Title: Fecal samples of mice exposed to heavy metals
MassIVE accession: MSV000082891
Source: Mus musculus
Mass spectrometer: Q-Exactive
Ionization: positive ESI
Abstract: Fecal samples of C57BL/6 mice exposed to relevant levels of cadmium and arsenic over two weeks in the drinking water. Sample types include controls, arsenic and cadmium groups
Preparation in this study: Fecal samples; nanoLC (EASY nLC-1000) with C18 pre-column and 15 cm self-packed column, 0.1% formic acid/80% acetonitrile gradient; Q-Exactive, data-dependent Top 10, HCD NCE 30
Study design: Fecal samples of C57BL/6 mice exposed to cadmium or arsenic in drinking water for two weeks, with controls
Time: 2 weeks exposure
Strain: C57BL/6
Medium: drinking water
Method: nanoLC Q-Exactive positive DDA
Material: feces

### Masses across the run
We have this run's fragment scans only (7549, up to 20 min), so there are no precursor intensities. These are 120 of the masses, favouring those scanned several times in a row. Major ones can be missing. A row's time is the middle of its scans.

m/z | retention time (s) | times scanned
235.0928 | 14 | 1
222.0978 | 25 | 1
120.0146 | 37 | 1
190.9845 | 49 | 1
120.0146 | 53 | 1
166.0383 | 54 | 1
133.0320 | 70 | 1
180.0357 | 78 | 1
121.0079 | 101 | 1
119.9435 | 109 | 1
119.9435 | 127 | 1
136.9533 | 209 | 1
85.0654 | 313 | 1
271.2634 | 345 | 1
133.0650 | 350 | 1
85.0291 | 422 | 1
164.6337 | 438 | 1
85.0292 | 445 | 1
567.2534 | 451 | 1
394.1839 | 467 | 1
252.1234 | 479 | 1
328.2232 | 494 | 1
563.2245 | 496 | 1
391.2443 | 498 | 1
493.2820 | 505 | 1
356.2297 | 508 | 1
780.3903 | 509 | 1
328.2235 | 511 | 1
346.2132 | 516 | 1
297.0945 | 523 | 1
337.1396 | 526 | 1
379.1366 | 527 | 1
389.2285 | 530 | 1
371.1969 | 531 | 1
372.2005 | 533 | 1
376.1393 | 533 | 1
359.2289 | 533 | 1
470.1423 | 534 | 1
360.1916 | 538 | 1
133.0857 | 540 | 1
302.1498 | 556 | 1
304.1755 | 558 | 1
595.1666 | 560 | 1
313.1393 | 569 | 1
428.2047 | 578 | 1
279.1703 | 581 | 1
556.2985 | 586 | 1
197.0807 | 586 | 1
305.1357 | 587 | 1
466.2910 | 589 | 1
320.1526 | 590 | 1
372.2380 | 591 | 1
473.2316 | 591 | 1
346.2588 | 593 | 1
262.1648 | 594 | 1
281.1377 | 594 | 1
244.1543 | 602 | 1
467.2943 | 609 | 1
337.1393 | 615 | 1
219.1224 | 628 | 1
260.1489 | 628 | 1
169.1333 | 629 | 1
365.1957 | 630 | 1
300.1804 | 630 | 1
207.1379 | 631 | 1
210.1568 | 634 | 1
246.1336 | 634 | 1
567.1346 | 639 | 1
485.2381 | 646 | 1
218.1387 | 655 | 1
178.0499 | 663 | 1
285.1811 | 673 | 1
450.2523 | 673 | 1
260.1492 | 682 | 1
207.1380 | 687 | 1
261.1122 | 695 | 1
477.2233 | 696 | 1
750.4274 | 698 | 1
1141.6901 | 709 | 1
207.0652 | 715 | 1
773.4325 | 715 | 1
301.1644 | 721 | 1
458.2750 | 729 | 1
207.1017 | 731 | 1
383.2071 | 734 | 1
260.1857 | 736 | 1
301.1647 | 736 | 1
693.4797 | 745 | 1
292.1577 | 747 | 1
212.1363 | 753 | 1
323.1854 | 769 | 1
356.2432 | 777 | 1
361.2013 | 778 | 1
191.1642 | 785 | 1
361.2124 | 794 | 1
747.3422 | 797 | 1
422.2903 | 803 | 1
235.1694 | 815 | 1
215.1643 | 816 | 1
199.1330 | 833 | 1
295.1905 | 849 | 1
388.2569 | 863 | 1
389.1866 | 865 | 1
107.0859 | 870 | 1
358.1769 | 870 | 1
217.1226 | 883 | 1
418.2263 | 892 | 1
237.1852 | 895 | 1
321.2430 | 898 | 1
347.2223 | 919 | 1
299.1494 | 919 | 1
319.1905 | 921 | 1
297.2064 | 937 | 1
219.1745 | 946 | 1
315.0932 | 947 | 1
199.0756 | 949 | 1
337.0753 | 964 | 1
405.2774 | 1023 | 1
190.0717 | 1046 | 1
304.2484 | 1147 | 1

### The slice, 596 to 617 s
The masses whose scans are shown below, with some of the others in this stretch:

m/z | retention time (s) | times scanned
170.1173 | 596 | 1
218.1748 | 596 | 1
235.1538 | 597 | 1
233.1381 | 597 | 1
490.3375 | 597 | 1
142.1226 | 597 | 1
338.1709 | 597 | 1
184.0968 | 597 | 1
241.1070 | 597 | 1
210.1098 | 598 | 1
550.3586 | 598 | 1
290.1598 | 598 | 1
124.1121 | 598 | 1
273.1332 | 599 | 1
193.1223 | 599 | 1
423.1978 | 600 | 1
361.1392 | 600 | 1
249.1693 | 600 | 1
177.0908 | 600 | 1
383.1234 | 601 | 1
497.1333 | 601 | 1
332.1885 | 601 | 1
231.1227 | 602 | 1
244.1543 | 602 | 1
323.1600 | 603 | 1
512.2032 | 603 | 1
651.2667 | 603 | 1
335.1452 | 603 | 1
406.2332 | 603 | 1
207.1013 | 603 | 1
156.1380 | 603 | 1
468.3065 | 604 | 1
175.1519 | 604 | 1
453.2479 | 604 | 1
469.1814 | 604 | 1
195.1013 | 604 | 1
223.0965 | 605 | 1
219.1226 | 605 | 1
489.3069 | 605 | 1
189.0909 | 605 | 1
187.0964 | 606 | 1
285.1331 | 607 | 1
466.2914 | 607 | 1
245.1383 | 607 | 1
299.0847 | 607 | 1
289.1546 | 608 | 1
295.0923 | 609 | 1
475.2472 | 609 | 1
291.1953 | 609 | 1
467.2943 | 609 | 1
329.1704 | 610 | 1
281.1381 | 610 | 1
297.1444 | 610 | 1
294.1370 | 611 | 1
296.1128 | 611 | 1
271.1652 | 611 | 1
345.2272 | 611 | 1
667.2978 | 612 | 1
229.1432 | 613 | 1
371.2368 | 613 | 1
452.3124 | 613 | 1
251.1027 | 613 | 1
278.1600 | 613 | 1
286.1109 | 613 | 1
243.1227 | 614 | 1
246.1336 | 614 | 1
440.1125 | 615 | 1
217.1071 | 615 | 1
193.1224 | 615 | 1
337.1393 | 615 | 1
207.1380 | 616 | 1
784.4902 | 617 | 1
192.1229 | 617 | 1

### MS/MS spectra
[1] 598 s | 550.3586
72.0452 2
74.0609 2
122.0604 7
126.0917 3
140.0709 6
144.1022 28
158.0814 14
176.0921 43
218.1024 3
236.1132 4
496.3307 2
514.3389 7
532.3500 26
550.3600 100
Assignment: Formula only (level 4): C27H51NO10, [M+H]+.
Peak formulas, by exact mass:
- 550.3600 C27H52NO10+ (precursor)
- 532.3500 C27H50NO9+
- 514.3389 C27H48NO8+
- 236.1132 C9H18NO6+
- 218.1024 C9H16NO5+
- 176.0921 C7H14NO4+
- 158.0814 C7H12NO3+
- 144.1022 C7H14NO2+
- 140.0709 C7H10NO2+
- 126.0917 C7H12NO+
- 122.0604 C7H8NO+
- 74.0609 C3H8NO+

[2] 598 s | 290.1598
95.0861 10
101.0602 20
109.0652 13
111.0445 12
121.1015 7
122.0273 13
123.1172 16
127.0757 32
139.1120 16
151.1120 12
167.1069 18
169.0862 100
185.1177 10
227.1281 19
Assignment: The ion is C13H24NO6+.
Peak formulas, by exact mass:
- 227.1281 C12H19O4+
- 185.1177 C10H17O3+
- 169.0862 C9H13O3+
- 167.1069 C10H15O2+
- 151.1120 C10H15O+
- 139.1120 C9H15O+
- 127.0757 C7H11O2+
- 123.1172 C9H15+
- 121.1015 C9H13+
- 111.0445 C6H7O2+
- 109.0652 C7H9O+
- 101.0602 C5H9O2+
- 95.0861 C7H11+

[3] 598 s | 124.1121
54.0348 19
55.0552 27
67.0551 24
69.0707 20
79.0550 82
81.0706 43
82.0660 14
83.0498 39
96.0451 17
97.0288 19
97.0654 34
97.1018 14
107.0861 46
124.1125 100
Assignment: The ion is C8H14N+.
Peak formulas, by exact mass:
- 124.1125 C8H14N+ (precursor)
- 107.0861 C8H11+
- 97.1018 C7H13+
- 82.0660 C5H8N+
- 81.0706 C6H9+
- 79.0550 C6H7+
- 69.0707 C5H9+
- 67.0551 C5H7+
- 55.0552 C4H7+
- 54.0348 C3H4N+

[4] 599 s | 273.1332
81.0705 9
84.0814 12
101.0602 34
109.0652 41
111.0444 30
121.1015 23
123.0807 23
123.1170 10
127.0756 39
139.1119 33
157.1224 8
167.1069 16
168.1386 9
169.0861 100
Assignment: Ion C13H21O6+; neutral C13H20O6, RDBE 4; structure open.
Peak formulas, by exact mass:
- 169.0861 C9H13O3+
- 167.1069 C10H15O2+
- 157.1224 C9H17O2+
- 139.1119 C9H15O+
- 127.0756 C7H11O2+
- 123.1170 C9H15+
- 123.0807 C8H11O+
- 121.1015 C9H13+
- 111.0444 C6H7O2+
- 109.0652 C7H9O+
- 101.0602 C5H9O2+
- 81.0705 C6H9+

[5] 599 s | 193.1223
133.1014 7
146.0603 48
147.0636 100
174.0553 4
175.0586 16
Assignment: The ion is C12H17O2+. This scan alone may not settle the call. Much of the strong signal is not assigned to this ion.

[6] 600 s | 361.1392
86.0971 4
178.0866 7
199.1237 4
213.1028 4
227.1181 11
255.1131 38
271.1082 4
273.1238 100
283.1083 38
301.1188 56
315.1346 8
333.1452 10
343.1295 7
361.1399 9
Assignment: Likely formula C18H20N2O6 ([M+H]+, ion C18H21N2O6+).
Peak formulas, by exact mass:
- 361.1399 C18H21N2O6+ (precursor)
- 343.1295 C18H19N2O5+
- 333.1452 C17H21N2O5+
- 315.1346 C17H19N2O4+
- 301.1188 C16H17N2O4+
- 283.1083 C16H15N2O3+
- 273.1238 C15H17N2O3+
- 255.1131 C15H15N2O2+
- 227.1181 C14H15N2O+
- 213.1028 C13H13N2O+
- 178.0866 C10H12NO2+
- 86.0971 C5H12N+
Chance of each structure for C18H20N2O6 [M+H]+:
- 0.09 CC1=C(CCC(=O)O)C(=Cc2[nH]c(C=O)c(C)c2CCC(=O)O)NC1=O (in silico)
- 0.03 Cc1c(-c2[nH]c(C=O)c(CCC(=O)O)c2C)[nH]c(C=O)c1CCC(=O)O (in silico)
- 0.03 Cc1c(C=O)[nH]c(-c2[nH]c(C=O)c(C)c2CCC(=O)O)c1CCC(=O)O (in silico)
- 0.85 something else

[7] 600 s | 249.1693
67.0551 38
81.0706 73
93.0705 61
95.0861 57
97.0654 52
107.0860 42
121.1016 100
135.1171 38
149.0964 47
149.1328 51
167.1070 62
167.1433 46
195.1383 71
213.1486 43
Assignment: Likely formula C12H24O5 ([M+H]+, ion C12H25O5+).
Peak formulas, by exact mass:
- 213.1486 C12H21O3+
- 195.1383 C12H19O2+
- 167.1433 C11H19O+
- 167.1070 C10H15O2+
- 149.1328 C11H17+
- 149.0964 C10H13O+
- 135.1171 C10H15+
- 121.1016 C9H13+
- 107.0860 C8H11+
- 97.0654 C6H9O+
- 95.0861 C7H11+
- 93.0705 C7H9+
- 81.0706 C6H9+
- 67.0551 C5H7+
Chance of each structure for C12H24O5 [M+H]+:
- 0.09 O=C(O)CCCCCCCCC(O)C(O)CO (in silico)
- 0.03 O=C(O)CCCCCCCC(O)C(O)CCO (in silico)
- 0.88 something else

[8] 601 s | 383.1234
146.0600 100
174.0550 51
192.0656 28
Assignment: The ion is C20H19N2O6+.
Peak formulas, by exact mass:
- 192.0656 C10H10NO3+
- 174.0550 C10H8NO2+
- 146.0600 C9H8NO+

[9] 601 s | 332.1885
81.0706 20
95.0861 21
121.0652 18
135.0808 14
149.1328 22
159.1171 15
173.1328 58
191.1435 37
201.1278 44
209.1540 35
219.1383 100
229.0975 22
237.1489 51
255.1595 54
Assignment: The ion is C16H30NO4S+.
Peak formulas, by exact mass:
- 255.1595 C14H23O4+
- 237.1489 C14H21O3+
- 219.1383 C14H19O2+
- 209.1540 C13H21O2+
- 201.1278 C14H17O+
- 191.1435 C13H19O+
- 173.1328 C13H17+
- 159.1171 C12H15+
- 149.1328 C11H17+
- 135.0808 C9H11O+
- 121.0652 C8H9O+
- 95.0861 C7H11+
- 81.0706 C6H9+

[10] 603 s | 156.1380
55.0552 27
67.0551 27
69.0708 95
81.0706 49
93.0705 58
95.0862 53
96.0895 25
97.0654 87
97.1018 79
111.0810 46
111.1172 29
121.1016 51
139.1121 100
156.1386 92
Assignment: The ion is C9H18NO+.
Peak formulas, by exact mass:
- 156.1386 C9H18NO+ (precursor)
- 139.1121 C9H15O+
- 121.1016 C9H13+
- 111.1172 C8H15+
- 111.0810 C7H11O+
- 97.1018 C7H13+
- 97.0654 C6H9O+
- 95.0862 C7H11+
- 93.0705 C7H9+
- 81.0706 C6H9+
- 69.0708 C5H9+
- 67.0551 C5H7+
- 55.0552 C4H7+

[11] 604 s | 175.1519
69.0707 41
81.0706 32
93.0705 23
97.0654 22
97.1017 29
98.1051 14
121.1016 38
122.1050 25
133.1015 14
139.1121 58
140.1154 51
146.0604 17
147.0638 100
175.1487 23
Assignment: Tentative composition C9H20NO2+. What was isolated is the M+1 isotope of that ion.

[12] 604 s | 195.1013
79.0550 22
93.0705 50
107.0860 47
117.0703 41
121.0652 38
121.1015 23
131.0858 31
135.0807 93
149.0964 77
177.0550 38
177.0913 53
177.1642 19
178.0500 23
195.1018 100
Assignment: The ion is C11H15O3+.
Peak formulas, by exact mass:
- 195.1018 C11H15O3+ (precursor)
- 177.0913 C11H13O2+
- 149.0964 C10H13O+
- 135.0807 C9H11O+
- 131.0858 C10H11+
- 121.1015 C9H13+
- 121.0652 C8H9O+
- 117.0703 C9H9+
- 107.0860 C8H11+
- 93.0705 C7H9+
- 79.0550 C6H7+

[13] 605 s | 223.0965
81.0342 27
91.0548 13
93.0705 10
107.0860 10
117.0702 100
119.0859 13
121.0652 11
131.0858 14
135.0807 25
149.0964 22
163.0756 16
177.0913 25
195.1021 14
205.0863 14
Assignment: The ion is C12H15O4+.
Peak formulas, by exact mass:
- 205.0863 C12H13O3+
- 195.1021 C11H15O3+
- 177.0913 C11H13O2+
- 163.0756 C10H11O2+
- 149.0964 C10H13O+
- 135.0807 C9H11O+
- 131.0858 C10H11+
- 121.0652 C8H9O+
- 119.0859 C9H11+
- 117.0702 C9H9+
- 107.0860 C8H11+
- 93.0705 C7H9+
- 91.0548 C7H7+
- 81.0342 C5H5O+

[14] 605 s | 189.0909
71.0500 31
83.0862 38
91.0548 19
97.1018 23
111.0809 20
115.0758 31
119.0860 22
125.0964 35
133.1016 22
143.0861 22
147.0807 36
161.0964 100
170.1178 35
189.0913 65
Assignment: The ion is C12H13O2+.
Peak formulas, by exact mass:
- 189.0913 C12H13O2+ (precursor)
- 161.0964 C11H13O+
- 147.0807 C10H11O+
- 143.0861 C11H11+
- 133.1016 C10H13+
- 119.0860 C9H11+
- 91.0548 C7H7+
- 71.0500 C4H7O+
Chance of each structure for C12H14O3 [M+H-H2O]+:
- 0.09 7-(5-oxocyclopenten-1-yl)hept-5-ynoic acid, O=C(O)CCCC#CCC1=CCCC1=O
- 0.91 something else

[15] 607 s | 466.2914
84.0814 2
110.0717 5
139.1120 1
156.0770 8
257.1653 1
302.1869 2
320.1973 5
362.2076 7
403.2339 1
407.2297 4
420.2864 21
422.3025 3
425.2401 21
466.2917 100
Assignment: Likely formula C24H39N3O6 ([M+H]+, ion C24H40N3O6+). This scan alone may not settle the call.
Peak formulas, by exact mass:
- 466.2917 C24H40N3O6+ (precursor)
- 422.3025 C23H40N3O4+
- 420.2864 C23H38N3O4+
- 362.2076 C19H28N3O4+
- 320.1973 C17H26N3O3+
- 302.1869 C17H24N3O2+
- 257.1653 C16H21N2O+
- 156.0770 C6H10N3O2+
- 139.1120 C9H15O+
- 110.0717 C5H8N3+
- 84.0814 C5H10N+

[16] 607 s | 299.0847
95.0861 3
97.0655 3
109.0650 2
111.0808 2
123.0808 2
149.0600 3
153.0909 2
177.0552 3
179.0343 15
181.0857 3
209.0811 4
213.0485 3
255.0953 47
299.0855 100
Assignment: Mass differences fit CO2 to 255.0953. Fragments with one fitting formula: 97.0655 C6H9O+, 95.0861 C7H11+. Tentative formulas, best first: C10H16N2NaO7+ 0.20. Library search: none.

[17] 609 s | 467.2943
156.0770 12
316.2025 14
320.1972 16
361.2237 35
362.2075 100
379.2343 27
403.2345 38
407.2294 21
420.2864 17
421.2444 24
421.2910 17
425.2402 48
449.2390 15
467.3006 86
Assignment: Mass differences fit CH2O2 to 421.2910. Fragments with one fitting formula: 156.0770 C6H10N3O2+. No formula scored well. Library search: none.

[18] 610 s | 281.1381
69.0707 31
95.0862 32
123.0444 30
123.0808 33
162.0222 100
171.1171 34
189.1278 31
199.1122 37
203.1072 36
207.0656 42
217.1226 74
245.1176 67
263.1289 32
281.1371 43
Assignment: Likely formula C15H20O5 ([M+H]+, ion C15H21O5+).
Peak formulas, by exact mass:
- 281.1371 C15H21O5+ (precursor)
- 263.1289 C15H19O4+
- 245.1176 C15H17O3+
- 217.1226 C14H17O2+
- 207.0656 C11H11O4+
- 203.1072 C13H15O2+
- 199.1122 C14H15O+
- 189.1278 C13H17O+
- 171.1171 C13H15+
- 123.0808 C8H11O+
- 123.0444 C7H7O2+
- 95.0862 C7H11+
- 69.0707 C5H9+

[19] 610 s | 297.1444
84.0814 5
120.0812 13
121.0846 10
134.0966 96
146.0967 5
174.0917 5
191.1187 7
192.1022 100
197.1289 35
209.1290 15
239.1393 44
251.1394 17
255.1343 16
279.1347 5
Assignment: Likely formula C14H20N2O5 ([M+H]+, ion C14H21N2O5+). Class: Carboxylic acids and derivatives.
Peak formulas, by exact mass:
- 279.1347 C14H19N2O4+
- 255.1343 C12H19N2O4+
- 251.1394 C13H19N2O3+
- 239.1393 C12H19N2O3+
- 209.1290 C11H17N2O2+
- 197.1289 C10H17N2O2+
- 192.1022 C11H14NO2+
- 191.1187 C11H15N2O+
- 174.0917 C11H12NO+
- 146.0967 C10H12N+
- 134.0966 C9H12N+
- 120.0812 C8H10N+
- 84.0814 C5H10N+
Chance of each structure for C14H20N2O5 [M+H]+:
- 0.11 CC(=O)NC(CCCCn1cccc1C(=O)CO)C(=O)O (in silico)
- 0.03 CC(=O)NC(CCCCn1c(C=O)ccc1CO)C(=O)O (in silico)
- 0.86 something else

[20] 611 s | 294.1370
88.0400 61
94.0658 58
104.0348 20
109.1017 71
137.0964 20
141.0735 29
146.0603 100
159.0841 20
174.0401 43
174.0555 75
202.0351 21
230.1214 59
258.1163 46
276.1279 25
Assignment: Mass differences fit H2O to 276.1279, 2 H2O to 258.1163, CH2O2 + H2O to 230.1214. Fragments with one fitting formula: 109.1017 C8H13+, 104.0348 C3H6NO3+, 94.0658 C6H8N+, 88.0400 C3H6NO2+. No formula scored well. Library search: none.

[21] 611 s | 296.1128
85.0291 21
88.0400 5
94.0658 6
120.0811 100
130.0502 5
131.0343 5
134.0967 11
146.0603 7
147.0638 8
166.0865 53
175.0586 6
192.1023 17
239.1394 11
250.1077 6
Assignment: Likely formula C14H17NO6 ([M+H]+, ion C14H18NO6+). Class: Carboxylic acids and derivatives.
Peak formulas, by exact mass:
- 250.1077 C13H16NO4+
- 192.1023 C11H14NO2+
- 166.0865 C9H12NO2+
- 146.0603 C9H8NO+
- 134.0967 C9H12N+
- 131.0343 C5H7O4+
- 130.0502 C5H8NO3+
- 120.0811 C8H10N+
- 94.0658 C6H8N+
- 88.0400 C3H6NO2+
- 85.0291 C4H5O2+
Chance of each structure for C14H17NO6 [M+H]+:
- 0.20 O=C(CCC(O)C(=O)O)NC(Cc1ccccc1)C(=O)O (in silico)
- 0.03 2-[[(1R)-1-carboxy-2-phenylethyl]amino]pentanedioic acid, O=C(O)CCC(NC(Cc1ccccc1)C(=O)O)C(=O)O
- 0.77 something else

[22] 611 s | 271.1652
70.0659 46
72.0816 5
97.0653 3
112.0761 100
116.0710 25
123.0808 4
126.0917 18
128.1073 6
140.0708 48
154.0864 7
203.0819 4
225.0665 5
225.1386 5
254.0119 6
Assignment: Likely formula C13H22N2O4 ([M+H]+, ion C13H23N2O4+). Class: Carboxylic acids and derivatives.
Peak formulas, by exact mass:
- 154.0864 C8H12NO2+
- 140.0708 C7H10NO2+
- 128.1073 C7H14NO+
- 126.0917 C7H12NO+
- 116.0710 C5H10NO2+
- 112.0761 C6H10NO+
- 72.0816 C4H10N+
- 70.0659 C4H8N+

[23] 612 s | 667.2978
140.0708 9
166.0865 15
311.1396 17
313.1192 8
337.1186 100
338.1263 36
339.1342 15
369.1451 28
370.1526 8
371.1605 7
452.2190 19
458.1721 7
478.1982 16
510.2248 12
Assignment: Likely formula C34H42N4O10 ([M+H]+, ion C34H43N4O10+). Class: Tetrapyrroles and derivatives.
Peak formulas, by exact mass:
- 510.2248 C27H32N3O7+
- 478.1982 C26H28N3O6+
- 458.1721 C26H24N3O5+
- 452.2190 C25H30N3O5+
- 371.1605 C20H23N2O5+
- 370.1526 C17H24NO8+
- 369.1451 C20H21N2O5+
- 339.1342 C19H19N2O4+
- 338.1263 C16H20NO7+
- 337.1186 C19H17N2O4+
- 313.1192 C17H17N2O4+
- 311.1396 C18H19N2O3+
- 166.0865 C9H12NO2+
- 140.0708 C7H10NO2+
Chance of each structure for C34H42N4O10 [M+H]+:
- 0.16 COC(=O)C1C(=O)c2c([nH]c(CC3NC(=O)C(C)=C3CCO)c2C)C1c1[nH]c(CC2NC(=O)C(C(O)CO)=C2C)c(C)c1CCC(=O)O (in silico)
- 0.84 something else

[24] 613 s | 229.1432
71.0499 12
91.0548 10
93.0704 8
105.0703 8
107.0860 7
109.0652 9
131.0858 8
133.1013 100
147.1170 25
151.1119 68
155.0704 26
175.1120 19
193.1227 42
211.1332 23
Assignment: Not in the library, but it fragments like 12-hydroxyjasmonic acid (O=C(O)CC1CCC(=O)C1CC=CCCO) offset by +2.0157 = +H2. Formula C12H20O4, [M+H]+. The scaffold is a hypothesis.
Peak formulas, by exact mass:
- 211.1332 C12H19O3+
- 193.1227 C12H17O2+
- 175.1120 C12H15O+
- 155.0704 C8H11O3+
- 151.1119 C10H15O+
- 147.1170 C11H15+
- 133.1013 C10H13+
- 131.0858 C10H11+
- 109.0652 C7H9O+
- 107.0860 C8H11+
- 105.0703 C8H9+
- 93.0704 C7H9+
- 91.0548 C7H7+

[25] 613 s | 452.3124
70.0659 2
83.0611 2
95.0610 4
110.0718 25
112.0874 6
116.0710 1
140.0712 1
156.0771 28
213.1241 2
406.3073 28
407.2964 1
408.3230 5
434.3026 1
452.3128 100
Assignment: Likely formula C24H41N3O5 ([M+H]+, ion C24H42N3O5+). Class: Carboxylic acids and derivatives.
Peak formulas, by exact mass:
- 452.3128 C24H42N3O5+ (precursor)
- 434.3026 C24H40N3O4+
- 408.3230 C23H42N3O3+
- 406.3073 C23H40N3O3+
- 213.1241 C10H17N2O3+
- 156.0771 C6H10N3O2+
- 112.0874 C5H10N3+
- 110.0718 C5H8N3+
- 95.0610 C5H7N2+
- 83.0611 C4H7N2+
- 70.0659 C4H8N+
Chance of each structure for C24H41N3O5 [M+H]+:
- 0.12 O=C(O)CCCCCCCCCCCCCCCCC(=O)NC(Cc1cnc[nH]1)C(=O)O (in silico)
- 0.04 O=C(CCCCCCCC1OC1CCCCCCCCO)NC(Cc1cnc[nH]1)C(=O)O (in silico)
- 0.84 something else

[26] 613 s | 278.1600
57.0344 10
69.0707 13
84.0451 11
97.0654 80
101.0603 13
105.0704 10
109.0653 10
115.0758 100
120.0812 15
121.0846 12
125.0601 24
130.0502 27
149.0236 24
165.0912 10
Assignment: Tentative composition C12H24NO6+.
Peak formulas, by exact mass:
- 165.0912 C10H13O2+
- 149.0236 C8H5O3+
- 130.0502 C5H8NO3+
- 125.0601 C7H9O2+
- 120.0812 C8H10N+
- 115.0758 C6H11O2+
- 109.0653 C7H9O+
- 105.0704 C8H9+
- 101.0603 C5H9O2+
- 97.0654 C6H9O+
- 84.0451 C4H6NO+
- 69.0707 C5H9+
- 57.0344 C3H5O+

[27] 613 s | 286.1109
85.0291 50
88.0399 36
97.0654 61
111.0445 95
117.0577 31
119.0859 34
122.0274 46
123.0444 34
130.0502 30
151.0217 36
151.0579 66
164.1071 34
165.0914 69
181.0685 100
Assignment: Likely formula C13H19NO4S ([M+H]+, ion C13H20NO4S+).
Peak formulas, by exact mass:
- 181.0685 C10H13OS+
- 165.0914 C10H13O2+
- 164.1071 C10H14NO+
- 151.0579 C9H11S+
- 151.0217 C8H7OS+
- 130.0502 C5H8NO3+
- 123.0444 C7H7O2+
- 122.0274 C3H8NO2S+
- 119.0859 C9H11+
- 117.0577 C8H7N+•
- 111.0445 C6H7O2+
- 97.0654 C6H9O+
- 88.0399 C3H6NO2+
- 85.0291 C4H5O2+

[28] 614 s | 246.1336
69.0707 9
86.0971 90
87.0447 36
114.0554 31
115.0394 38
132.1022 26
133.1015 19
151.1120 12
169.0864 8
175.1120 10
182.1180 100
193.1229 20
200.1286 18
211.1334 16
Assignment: Likely formula C11H19NO5 ([M+H]+, ion C11H20NO5+). Class: Carboxylic acids and derivatives.
Peak formulas, by exact mass:
- 200.1286 C10H18NO3+
- 182.1180 C10H16NO2+
- 169.0864 C9H13O3+
- 151.1120 C10H15O+
- 133.1015 C10H13+
- 132.1022 C6H14NO2+
- 115.0394 C5H7O3+
- 114.0554 C5H8NO2+
- 87.0447 C4H7O2+
- 86.0971 C5H12N+
- 69.0707 C5H9+
Chance of each structure for C11H19NO5 [M+H]+:
- 0.15 2-(4-carboxybutanoylamino)-3-methylpentanoic acid, CCC(C)C(NC(=O)CCCC(=O)O)C(=O)O
- 0.85 something else

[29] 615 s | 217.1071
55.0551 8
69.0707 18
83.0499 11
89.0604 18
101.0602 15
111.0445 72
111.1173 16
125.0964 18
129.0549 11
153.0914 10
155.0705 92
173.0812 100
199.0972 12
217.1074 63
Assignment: Likely formula C10H16O5 ([M+H]+, ion C10H17O5+).
Peak formulas, by exact mass:
- 217.1074 C10H17O5+ (precursor)
- 199.0972 C10H15O4+
- 173.0812 C8H13O4+
- 155.0705 C8H11O3+
- 153.0914 C9H13O2+
- 129.0549 C6H9O3+
- 125.0964 C8H13O+
- 111.1173 C8H15+
- 111.0445 C6H7O2+
- 101.0602 C5H9O2+
- 89.0604 C4H9O2+
- 83.0499 C5H7O+
- 69.0707 C5H9+
- 55.0551 C4H7+

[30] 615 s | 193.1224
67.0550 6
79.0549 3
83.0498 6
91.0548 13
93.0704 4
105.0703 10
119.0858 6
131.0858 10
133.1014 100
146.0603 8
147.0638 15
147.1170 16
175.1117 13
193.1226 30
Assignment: [M+H-H2O]+ of C12H18O3; probably Jasmonic acid, CCC=CCC1C(=O)CCC1CC(=O)O or a near isomer.
Peak formulas, by exact mass:
- 193.1226 C12H17O2+ (precursor)
- 175.1117 C12H15O+
- 147.1170 C11H15+
- 133.1014 C10H13+
- 131.0858 C10H11+
- 119.0858 C9H11+
- 105.0703 C8H9+
- 91.0548 C7H7+
- 83.0498 C5H7O+
- 67.0550 C5H7+
Chance of each structure for C12H18O3 [M+H-H2O]+:
- 0.37 Jasmonic acid, CCC=CCC1C(=O)CCC1CC(=O)O
- 0.63 something else

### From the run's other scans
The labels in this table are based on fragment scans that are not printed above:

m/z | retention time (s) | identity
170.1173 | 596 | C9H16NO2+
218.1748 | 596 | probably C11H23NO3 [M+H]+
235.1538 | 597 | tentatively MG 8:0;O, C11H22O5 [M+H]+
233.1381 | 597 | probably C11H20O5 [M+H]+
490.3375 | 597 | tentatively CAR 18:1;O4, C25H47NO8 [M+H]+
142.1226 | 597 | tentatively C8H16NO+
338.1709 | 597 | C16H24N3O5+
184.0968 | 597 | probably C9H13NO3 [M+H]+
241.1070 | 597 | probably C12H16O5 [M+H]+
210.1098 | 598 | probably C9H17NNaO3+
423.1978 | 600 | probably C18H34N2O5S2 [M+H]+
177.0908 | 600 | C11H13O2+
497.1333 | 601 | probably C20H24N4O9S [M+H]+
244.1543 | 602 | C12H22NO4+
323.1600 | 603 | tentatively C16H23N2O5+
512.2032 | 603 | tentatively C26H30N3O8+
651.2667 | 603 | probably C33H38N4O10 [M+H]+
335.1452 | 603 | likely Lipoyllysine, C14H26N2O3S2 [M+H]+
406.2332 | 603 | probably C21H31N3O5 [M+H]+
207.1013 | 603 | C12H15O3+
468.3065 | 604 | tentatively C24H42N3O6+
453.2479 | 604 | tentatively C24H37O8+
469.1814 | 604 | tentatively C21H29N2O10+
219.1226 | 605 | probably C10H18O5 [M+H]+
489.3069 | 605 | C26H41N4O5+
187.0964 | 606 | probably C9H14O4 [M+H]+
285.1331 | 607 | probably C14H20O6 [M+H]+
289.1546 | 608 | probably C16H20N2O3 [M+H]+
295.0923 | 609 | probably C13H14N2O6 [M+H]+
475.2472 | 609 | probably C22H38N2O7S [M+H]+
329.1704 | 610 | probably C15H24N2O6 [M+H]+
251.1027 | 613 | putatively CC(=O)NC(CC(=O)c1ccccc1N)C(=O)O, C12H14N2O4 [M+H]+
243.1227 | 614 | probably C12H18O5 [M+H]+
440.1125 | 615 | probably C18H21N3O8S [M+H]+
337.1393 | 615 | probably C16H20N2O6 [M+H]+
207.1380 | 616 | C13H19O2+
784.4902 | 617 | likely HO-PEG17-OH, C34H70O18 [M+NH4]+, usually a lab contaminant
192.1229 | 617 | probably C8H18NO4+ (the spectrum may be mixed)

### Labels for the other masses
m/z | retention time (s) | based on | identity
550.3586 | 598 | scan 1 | probably C27H51NO10 [M+H]+
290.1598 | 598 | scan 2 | C13H24NO6+
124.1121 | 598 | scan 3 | C8H14N+
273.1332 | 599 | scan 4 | C13H21O6+
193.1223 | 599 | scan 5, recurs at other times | probably C12H17O2+ (the spectrum may be mixed) (perhaps background, or a peak's tail)
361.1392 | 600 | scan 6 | probably C18H20N2O6 [M+H]+
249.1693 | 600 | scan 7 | probably C12H24O5 [M+H]+
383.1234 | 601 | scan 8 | C20H19N2O6+
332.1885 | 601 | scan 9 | C16H30NO4S+
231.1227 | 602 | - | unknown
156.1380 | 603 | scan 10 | C9H18NO+
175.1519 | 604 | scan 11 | perhaps an isotope peak of C9H20NO2+
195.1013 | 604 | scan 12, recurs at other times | C11H15O3+ (perhaps background, or a peak's tail)
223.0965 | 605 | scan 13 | C12H15O4+
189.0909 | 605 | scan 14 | C12H13O2+
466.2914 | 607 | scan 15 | probably C24H39N3O6 [M+H]+
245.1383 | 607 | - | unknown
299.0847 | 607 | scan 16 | unknown
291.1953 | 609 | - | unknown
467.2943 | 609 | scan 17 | unknown
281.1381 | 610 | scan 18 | probably C15H20O5 [M+H]+
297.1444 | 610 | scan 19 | probably C14H20N2O5 [M+H]+
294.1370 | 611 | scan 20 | unknown
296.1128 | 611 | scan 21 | probably C14H17NO6 [M+H]+
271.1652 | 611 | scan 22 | probably C13H22N2O4 [M+H]+
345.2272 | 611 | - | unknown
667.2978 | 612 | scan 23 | probably C34H42N4O10 [M+H]+
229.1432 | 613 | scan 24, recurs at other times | probably C12H20O4 [M+H]+ (perhaps background, or a peak's tail)
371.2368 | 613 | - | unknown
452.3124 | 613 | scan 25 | probably C24H41N3O5 [M+H]+
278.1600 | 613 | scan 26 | tentatively C12H24NO6+
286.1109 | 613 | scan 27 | probably C13H19NO4S [M+H]+
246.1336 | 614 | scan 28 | probably C11H19NO5 [M+H]+
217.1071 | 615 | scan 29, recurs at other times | probably C10H16O5 [M+H]+ (perhaps background, or a peak's tail)
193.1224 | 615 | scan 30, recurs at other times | likely Jasmonic acid or an isomer, C12H18O3 [M+H-H2O]+ (perhaps background, or a peak's tail)